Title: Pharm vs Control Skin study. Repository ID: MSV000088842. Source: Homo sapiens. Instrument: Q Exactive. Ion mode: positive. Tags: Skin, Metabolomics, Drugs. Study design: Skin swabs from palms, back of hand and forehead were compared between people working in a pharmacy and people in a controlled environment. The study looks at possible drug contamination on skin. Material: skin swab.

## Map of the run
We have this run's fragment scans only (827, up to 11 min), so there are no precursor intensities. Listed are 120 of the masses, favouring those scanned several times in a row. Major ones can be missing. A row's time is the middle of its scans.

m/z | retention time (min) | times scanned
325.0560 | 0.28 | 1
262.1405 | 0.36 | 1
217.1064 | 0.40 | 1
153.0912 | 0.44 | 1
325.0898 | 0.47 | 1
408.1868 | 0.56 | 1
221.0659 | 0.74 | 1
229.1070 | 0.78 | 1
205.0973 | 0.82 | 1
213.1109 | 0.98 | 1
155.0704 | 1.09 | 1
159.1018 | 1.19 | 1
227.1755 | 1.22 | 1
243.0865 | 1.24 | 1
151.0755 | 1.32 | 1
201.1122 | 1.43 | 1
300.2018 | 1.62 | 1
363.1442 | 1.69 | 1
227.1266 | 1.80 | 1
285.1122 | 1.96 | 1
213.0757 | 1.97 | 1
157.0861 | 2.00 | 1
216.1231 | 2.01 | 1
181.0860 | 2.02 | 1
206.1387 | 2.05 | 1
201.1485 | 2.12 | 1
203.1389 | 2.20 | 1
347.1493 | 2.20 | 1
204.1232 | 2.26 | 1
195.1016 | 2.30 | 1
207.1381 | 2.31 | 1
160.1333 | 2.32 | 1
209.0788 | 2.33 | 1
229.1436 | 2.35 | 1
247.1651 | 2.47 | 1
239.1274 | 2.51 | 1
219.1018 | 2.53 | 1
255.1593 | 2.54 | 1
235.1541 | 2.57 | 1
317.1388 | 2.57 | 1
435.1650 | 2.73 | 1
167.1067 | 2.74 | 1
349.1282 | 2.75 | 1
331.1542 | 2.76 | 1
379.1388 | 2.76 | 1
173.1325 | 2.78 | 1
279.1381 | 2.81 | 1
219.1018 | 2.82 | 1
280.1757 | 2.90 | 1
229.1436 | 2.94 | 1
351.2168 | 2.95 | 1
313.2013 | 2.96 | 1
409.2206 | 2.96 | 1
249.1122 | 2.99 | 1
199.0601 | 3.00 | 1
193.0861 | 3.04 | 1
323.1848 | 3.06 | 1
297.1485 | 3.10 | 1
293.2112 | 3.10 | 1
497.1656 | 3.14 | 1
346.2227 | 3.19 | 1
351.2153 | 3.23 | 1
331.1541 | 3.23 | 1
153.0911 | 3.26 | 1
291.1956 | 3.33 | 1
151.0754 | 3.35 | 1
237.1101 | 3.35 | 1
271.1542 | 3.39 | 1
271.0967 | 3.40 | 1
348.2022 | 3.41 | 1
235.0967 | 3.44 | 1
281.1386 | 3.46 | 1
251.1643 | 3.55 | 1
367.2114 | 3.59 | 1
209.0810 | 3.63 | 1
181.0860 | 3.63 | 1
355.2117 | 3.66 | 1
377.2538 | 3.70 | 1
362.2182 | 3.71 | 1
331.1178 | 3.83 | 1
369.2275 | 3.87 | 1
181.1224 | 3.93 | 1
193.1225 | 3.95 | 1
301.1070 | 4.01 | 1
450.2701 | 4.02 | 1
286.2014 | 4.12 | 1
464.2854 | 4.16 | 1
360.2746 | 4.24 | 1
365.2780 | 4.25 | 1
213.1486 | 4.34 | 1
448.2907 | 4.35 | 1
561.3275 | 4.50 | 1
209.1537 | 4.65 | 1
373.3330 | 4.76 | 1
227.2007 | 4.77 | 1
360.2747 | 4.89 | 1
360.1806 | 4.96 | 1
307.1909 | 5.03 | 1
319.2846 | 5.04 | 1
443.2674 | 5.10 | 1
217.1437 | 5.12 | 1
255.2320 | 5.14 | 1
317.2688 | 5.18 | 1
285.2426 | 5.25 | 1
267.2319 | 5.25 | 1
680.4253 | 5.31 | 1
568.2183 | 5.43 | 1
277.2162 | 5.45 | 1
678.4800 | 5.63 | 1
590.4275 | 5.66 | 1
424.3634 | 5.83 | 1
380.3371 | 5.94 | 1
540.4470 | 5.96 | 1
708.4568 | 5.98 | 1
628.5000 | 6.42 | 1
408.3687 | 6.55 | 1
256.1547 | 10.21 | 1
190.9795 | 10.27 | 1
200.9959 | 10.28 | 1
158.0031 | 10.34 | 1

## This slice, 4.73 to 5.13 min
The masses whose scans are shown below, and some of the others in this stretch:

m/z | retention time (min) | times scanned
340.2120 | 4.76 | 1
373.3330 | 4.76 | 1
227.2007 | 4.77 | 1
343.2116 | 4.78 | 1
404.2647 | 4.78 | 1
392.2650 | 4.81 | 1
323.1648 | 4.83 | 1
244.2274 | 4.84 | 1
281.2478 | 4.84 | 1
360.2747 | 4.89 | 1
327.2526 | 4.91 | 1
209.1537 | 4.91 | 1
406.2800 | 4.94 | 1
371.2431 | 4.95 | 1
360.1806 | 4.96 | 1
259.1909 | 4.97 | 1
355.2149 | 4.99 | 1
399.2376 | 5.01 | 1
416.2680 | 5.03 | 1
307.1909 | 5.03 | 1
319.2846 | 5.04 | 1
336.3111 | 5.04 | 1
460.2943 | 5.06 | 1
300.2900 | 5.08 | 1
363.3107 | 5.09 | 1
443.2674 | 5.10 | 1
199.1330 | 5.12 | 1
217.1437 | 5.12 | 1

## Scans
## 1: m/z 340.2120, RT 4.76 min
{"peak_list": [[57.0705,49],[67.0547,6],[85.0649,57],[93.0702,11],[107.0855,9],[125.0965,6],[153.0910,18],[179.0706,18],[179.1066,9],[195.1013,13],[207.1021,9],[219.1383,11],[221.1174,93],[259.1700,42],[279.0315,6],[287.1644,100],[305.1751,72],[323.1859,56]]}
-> Ion C18H30NO5+, likely [M+NH4]+ of C18H26O5; structure open. Estimated probability 0.99.
Assigned peaks: 323.1859 C18H27O5+; 305.1751 C18H25O4+; 287.1644 C18H23O3+; 259.1700 C17H23O2+; 221.1174 C13H17O3+; 219.1383 C14H19O2+; 207.1021 C12H15O3+; 195.1013 C11H15O3+; 179.1066 C11H15O2+; 179.0706 C10H11O3+; 153.0910 C9H13O2+; 125.0965 C8H13O+; 107.0855 C8H11+; 93.0702 C7H9+; 85.0649 C5H9O+; 67.0547 C5H7+; 57.0705 C4H9+

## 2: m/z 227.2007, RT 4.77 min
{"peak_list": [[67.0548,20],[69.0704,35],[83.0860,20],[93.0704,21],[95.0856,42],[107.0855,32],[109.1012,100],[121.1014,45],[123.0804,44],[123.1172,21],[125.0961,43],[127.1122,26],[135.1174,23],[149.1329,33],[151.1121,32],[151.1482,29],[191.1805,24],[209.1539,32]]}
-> Ion C14H27O2+, likely [M+H]+ of C14H26O2; structure open. Estimated probability 1.00.
Assigned peaks: 191.1805 C14H23+; 151.1482 C11H19+; 149.1329 C11H17+; 127.1122 C8H15O+; 125.0961 C8H13O+; 123.1172 C9H15+; 123.0804 C8H11O+; 121.1014 C9H13+; 109.1012 C8H13+; 107.0855 C8H11+; 95.0856 C7H11+; 93.0704 C7H9+; 83.0860 C6H11+; 69.0704 C5H9+; 67.0548 C5H7+
Structure candidates for C14H26O2 [M+H]+, most likely first: 2-Hexenyl octanoate, CCCC=CCOC(=O)CCCCCCC: 17%; 14-hydroxytetradec-12-en-2-one, CC(=O)CCCCCCCCCC=CCO: 6%; something else: 77%

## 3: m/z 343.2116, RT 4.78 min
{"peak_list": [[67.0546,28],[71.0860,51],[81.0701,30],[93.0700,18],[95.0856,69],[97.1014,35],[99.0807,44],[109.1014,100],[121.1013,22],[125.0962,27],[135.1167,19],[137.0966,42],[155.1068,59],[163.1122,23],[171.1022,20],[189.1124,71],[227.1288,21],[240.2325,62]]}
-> Tentative composition C18H31O6+. Estimated probability 0.63.
Assigned peaks: 227.1288 C12H19O4+; 189.1124 C9H17O4+; 171.1022 C9H15O3+; 163.1122 C11H15O+; 155.1068 C9H15O2+; 137.0966 C9H13O+; 135.1167 C10H15+; 125.0962 C8H13O+; 121.1013 C9H13+; 109.1014 C8H13+; 99.0807 C6H11O+; 97.1014 C7H13+; 95.0856 C7H11+; 93.0700 C7H9+; 81.0701 C6H9+; 71.0860 C5H11+; 67.0546 C5H7+

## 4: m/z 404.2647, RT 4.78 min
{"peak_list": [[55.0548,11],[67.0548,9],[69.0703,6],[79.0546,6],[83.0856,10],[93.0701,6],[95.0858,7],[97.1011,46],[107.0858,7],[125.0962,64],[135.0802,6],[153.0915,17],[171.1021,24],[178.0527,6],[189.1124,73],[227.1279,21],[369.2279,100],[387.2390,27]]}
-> Ion C20H38NO7+, likely [M+NH4]+ of C20H34O7; structure open. Estimated probability 0.94.
Assigned peaks: 387.2390 C20H35O7+; 369.2279 C20H33O6+; 227.1279 C12H19O4+; 189.1124 C9H17O4+; 171.1021 C9H15O3+; 153.0915 C9H13O2+; 135.0802 C9H11O+; 125.0962 C8H13O+; 107.0858 C8H11+; 97.1011 C7H13+; 95.0858 C7H11+; 93.0701 C7H9+; 83.0856 C6H11+; 79.0546 C6H7+; 69.0703 C5H9+; 67.0548 C5H7+; 55.0548 C4H7+

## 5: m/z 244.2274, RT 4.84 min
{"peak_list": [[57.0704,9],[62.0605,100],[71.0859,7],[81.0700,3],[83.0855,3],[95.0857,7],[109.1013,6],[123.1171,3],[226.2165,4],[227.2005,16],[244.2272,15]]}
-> [M+H]+ of N-lauroylethanolamine (C14H29NO2); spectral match. CCCCCCCCCCCC(=O)NCCO The spectrum does not place double bonds or branches.
Assigned peaks: 244.2272 C14H30NO2+ precursor; 227.2005 C14H27O2+; 226.2165 C14H28NO+; 109.1013 C8H13+; 95.0857 C7H11+; 81.0700 C6H9+; 71.0859 C5H11+; 62.0605 C2H8NO+; 57.0704 C4H9+

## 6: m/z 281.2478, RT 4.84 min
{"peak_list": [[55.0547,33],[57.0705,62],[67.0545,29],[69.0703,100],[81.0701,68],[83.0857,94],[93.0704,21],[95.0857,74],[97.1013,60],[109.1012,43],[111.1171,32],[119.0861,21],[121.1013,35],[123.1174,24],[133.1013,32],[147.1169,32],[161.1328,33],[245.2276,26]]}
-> Composition C18H33O2+; not identified further. Estimated probability 1.00. Class: Fatty Acyls.
Assigned peaks: 245.2276 C18H29+; 147.1169 C11H15+; 133.1013 C10H13+; 123.1174 C9H15+; 121.1013 C9H13+; 119.0861 C9H11+; 111.1171 C8H15+; 109.1012 C8H13+; 97.1013 C7H13+; 95.0857 C7H11+; 93.0704 C7H9+; 83.0857 C6H11+; 81.0701 C6H9+; 69.0703 C5H9+; 67.0545 C5H7+; 57.0705 C4H9+; 55.0547 C4H7+

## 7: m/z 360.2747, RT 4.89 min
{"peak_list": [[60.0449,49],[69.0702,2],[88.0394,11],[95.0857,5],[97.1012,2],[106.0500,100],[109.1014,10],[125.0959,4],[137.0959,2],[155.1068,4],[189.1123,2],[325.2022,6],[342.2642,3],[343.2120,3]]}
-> Ion C19H38NO5+, likely [M+H]+ of C19H37NO5; structure open. Estimated probability 0.99. Class: Carboxylic acids and derivatives.
Assigned peaks: 109.1014 C8H13+; 106.0500 C3H8NO3+; 95.0857 C7H11+; 88.0394 C3H6NO2+; 60.0449 C2H6NO+
Structure candidates for C19H37NO5 [M+H]+, most likely first: O=C(CCCCCCCCCCCCCCCO)NC(CO)C(=O)O (in silico): 10%; 3-hydroxyhexadecanoyl serine, CCCCCCCCCCCCCC(O)CC(=O)NC(CO)C(=O)O (in silico): 4%; something else: 86%

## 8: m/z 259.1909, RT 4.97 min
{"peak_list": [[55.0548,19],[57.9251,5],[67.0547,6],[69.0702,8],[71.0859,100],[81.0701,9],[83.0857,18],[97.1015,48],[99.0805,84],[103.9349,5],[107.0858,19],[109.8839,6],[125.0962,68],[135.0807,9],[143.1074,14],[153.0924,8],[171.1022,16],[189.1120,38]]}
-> Ion C14H27O4+, likely [M+H]+ of C14H26O4; structure open. Estimated probability 0.98. Class: Fatty Acyls.
Assigned peaks: 189.1120 C9H17O4+; 171.1022 C9H15O3+; 143.1074 C8H15O2+; 135.0807 C9H11O+; 125.0962 C8H13O+; 107.0858 C8H11+; 99.0805 C6H11O+; 97.1015 C7H13+; 83.0857 C6H11+; 81.0701 C6H9+; 71.0859 C5H11+; 69.0702 C5H9+; 67.0547 C5H7+; 55.0548 C4H7+
Structure candidates for C14H26O4 [M+H]+, most likely first: 9-(3-methylbutoxy)-9-oxononanoic acid, CC(C)CCOC(=O)CCCCCCCC(=O)O: 34%; 9-oxo-9-pentoxynonanoic acid, CCCCCOC(=O)CCCCCCCC(=O)O: 14%; 8-hexanoyloxyoctanoic acid, CCCCCC(=O)OCCCCCCCC(=O)O (in silico): 4%; something else: 48%

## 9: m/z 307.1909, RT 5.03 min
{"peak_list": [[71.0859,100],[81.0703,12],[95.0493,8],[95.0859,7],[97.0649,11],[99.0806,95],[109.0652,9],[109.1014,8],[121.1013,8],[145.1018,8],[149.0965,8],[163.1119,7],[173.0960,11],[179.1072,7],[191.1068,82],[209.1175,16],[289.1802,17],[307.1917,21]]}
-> Composition C18H27O4+; not identified further. Estimated probability 1.00.
Assigned peaks: 307.1917 C18H27O4+ precursor; 289.1802 C18H25O3+; 209.1175 C12H17O3+; 191.1068 C12H15O2+; 179.1072 C11H15O2+; 173.0960 C12H13O+; 163.1119 C11H15O+; 149.0965 C10H13O+; 145.1018 C11H13+; 121.1013 C9H13+; 109.1014 C8H13+; 109.0652 C7H9O+; 99.0806 C6H11O+; 97.0649 C6H9O+; 95.0859 C7H11+; 95.0493 C6H7O+; 81.0703 C6H9+; 71.0859 C5H11+

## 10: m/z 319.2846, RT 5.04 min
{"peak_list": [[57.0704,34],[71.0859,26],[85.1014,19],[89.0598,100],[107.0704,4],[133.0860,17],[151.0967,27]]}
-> Neutral formula C18H38O4 ([M+H]+); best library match Triethylene Glycol Monododecyl Ether, SMILES CCCCCCCCCCCCOCCOCCOCCO. Chain, branch and double-bond positions are not determined.
Assigned peaks: 151.0967 C6H15O4+; 107.0704 C4H11O3+; 85.1014 C6H13+; 71.0859 C5H11+; 57.0704 C4H9+

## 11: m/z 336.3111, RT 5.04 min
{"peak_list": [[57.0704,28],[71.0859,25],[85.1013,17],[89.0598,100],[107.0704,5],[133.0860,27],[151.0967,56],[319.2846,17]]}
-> Elutes with scan 10, and the two masses fit one molecule, C18H38O4, as [M+H]+ there and [M+NH4]+ here. [M+NH4]+ of C18H38O4: Triethylene Glycol Monododecyl Ether, CCCCCCCCCCCCOCCOCCOCCO, or an isomer much like it. Estimated probability 0.93. Class: Organooxygen compounds.
Assigned peaks: 319.2846 C18H39O4+; 151.0967 C6H15O4+; 107.0704 C4H11O3+; 85.1013 C6H13+; 71.0859 C5H11+; 57.0704 C4H9+
Structure candidates for C18H38O4 [M+NH4]+, most likely first: Triethylene Glycol Monododecyl Ether, CCCCCCCCCCCCOCCOCCOCCO: 35%; 2-[2-[2-(10-methylundecoxy)ethoxy]ethoxy]ethanol, CC(C)CCCCCCCCCOCCOCCOCCO: 6%; 2-[2-[2-(3-methylundecoxy)ethoxy]ethoxy]ethanol, CCCCCCCCC(C)CCOCCOCCOCCO: 5%; 2-[2-[2-(9-methylundecoxy)ethoxy]ethoxy]ethanol, CCC(C)CCCCCCCCOCCOCCOCCO: 4%; 2-[2-[2-(5-methylundecoxy)ethoxy]ethoxy]ethanol, CCCCCCC(C)CCCCOCCOCCOCCO: 3%; something else: 47%

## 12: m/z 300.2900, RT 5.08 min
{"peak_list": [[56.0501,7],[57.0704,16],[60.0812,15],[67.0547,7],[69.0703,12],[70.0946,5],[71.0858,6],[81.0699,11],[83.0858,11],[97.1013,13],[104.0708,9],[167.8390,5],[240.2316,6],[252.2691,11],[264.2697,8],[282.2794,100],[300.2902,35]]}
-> Ion C18H38NO2+, likely [M+H]+ of C18H37NO2; structure open. Estimated probability 0.99. Class: Organooxygen compounds.
Assigned peaks: 300.2902 C18H38NO2+ precursor; 282.2794 C18H36NO+; 264.2697 C18H34N+; 252.2691 C17H34N+; 240.2316 C15H30NO+; 104.0708 C4H10NO2+; 97.1013 C7H13+; 83.0858 C6H11+; 81.0699 C6H9+; 71.0858 C5H11+; 69.0703 C5H9+; 67.0547 C5H7+; 60.0812 C3H10N+; 57.0704 C4H9+; 56.0501 C3H6N+

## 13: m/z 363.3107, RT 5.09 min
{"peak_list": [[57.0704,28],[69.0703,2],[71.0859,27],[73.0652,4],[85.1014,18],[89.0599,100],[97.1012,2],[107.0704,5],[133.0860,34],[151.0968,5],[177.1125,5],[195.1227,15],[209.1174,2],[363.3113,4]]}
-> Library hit: 3,6,9,12-Tetraoxatetracosan-1-ol; C20H42O5; [M+H]+; C(CC)CCCCCCCCCOCCOCCOCCOCCO. Branching and double-bond position are not determined by this spectrum.
Assigned peaks: 363.3113 C20H43O5+ precursor; 195.1227 C8H19O5+; 151.0968 C6H15O4+; 107.0704 C4H11O3+; 97.1012 C7H13+; 85.1014 C6H13+; 73.0652 C4H9O+; 71.0859 C5H11+; 69.0703 C5H9+; 57.0704 C4H9+

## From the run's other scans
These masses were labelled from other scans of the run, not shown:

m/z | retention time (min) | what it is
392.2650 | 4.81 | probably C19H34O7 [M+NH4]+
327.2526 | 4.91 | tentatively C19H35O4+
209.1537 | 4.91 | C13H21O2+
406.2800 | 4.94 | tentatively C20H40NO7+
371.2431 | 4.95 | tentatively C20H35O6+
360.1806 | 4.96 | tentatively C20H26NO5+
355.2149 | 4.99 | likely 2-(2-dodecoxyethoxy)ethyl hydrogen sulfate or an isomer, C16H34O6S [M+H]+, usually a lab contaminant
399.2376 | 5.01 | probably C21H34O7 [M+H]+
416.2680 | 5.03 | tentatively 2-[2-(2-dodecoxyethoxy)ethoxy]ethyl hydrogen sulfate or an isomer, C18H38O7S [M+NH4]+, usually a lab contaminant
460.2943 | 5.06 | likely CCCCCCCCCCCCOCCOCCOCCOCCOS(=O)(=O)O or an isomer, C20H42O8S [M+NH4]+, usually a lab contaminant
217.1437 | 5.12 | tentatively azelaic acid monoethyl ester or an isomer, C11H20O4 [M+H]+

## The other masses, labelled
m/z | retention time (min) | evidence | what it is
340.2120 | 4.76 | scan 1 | probably C18H26O5 [M+NH4]+
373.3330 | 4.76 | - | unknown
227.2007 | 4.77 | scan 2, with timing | probably [M+H-NH3]+ of the molecule that gives 244.2274 (putatively N-lauroylethanolamine or an isomer)
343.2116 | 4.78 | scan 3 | tentatively C18H31O6+
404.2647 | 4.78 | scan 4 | probably C20H34O7 [M+NH4]+
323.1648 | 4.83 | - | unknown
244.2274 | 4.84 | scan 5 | putatively N-lauroylethanolamine or an isomer, C14H29NO2 [M+H]+
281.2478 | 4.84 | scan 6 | C18H33O2+
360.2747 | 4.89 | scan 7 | probably C19H37NO5 [M+H]+
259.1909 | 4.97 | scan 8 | probably C14H26O4 [M+H]+
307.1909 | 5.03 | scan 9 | C18H27O4+
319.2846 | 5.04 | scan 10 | putatively Triethylene Glycol Monododecyl Ether or an isomer, C18H38O4 [M+H]+, usually a lab contaminant
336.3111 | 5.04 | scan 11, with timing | probably [M+NH4]+ of the molecule that gives 319.2846 (putatively Triethylene Glycol Monododecyl Ether or an isomer), usually a lab contaminant
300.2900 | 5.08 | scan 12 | probably C18H37NO2 [M+H]+
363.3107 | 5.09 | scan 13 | putatively 3,6,9,12-Tetraoxatetracosan-1-ol or an isomer, C20H42O5 [M+H]+, usually a lab contaminant
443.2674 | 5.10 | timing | probably [M+H]+ of the molecule that gives 460.2943 (likely CCCCCCCCCCCCOCCOCCOCCOCCOS(=O)(=O)O or an isomer), usually a lab contaminant
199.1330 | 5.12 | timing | probably [M+H-H2O]+ of the molecule that gives 217.1437 (tentatively azelaic acid monoethyl ester or an isomer)

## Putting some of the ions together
- At 4.84 min, 2 masses probably come from one molecule, putatively N-lauroylethanolamine or an isomer (C14H29NO2): 244.2274 [M+H]+ and 227.2007 [M+H-NH3]+.
- At 5.04 min, 2 masses probably come from one molecule, putatively Triethylene Glycol Monododecyl Ether or an isomer (C18H38O4), usually a lab contaminant: 319.2846 [M+H]+ and 336.3111 [M+NH4]+.
- At 5.06 min, 2 masses probably come from one molecule, likely CCCCCCCCCCCCOCCOCCOCCOCCOS(=O)(=O)O or an isomer (C20H42O8S), usually a lab contaminant: 460.2943 [M+NH4]+ and 443.2674 [M+H]+.
- At 5.12 min, 2 masses probably come from one molecule, tentatively azelaic acid monoethyl ester or an isomer (C11H20O4): 217.1437 [M+H]+ and 199.1330 [M+H-H2O]+.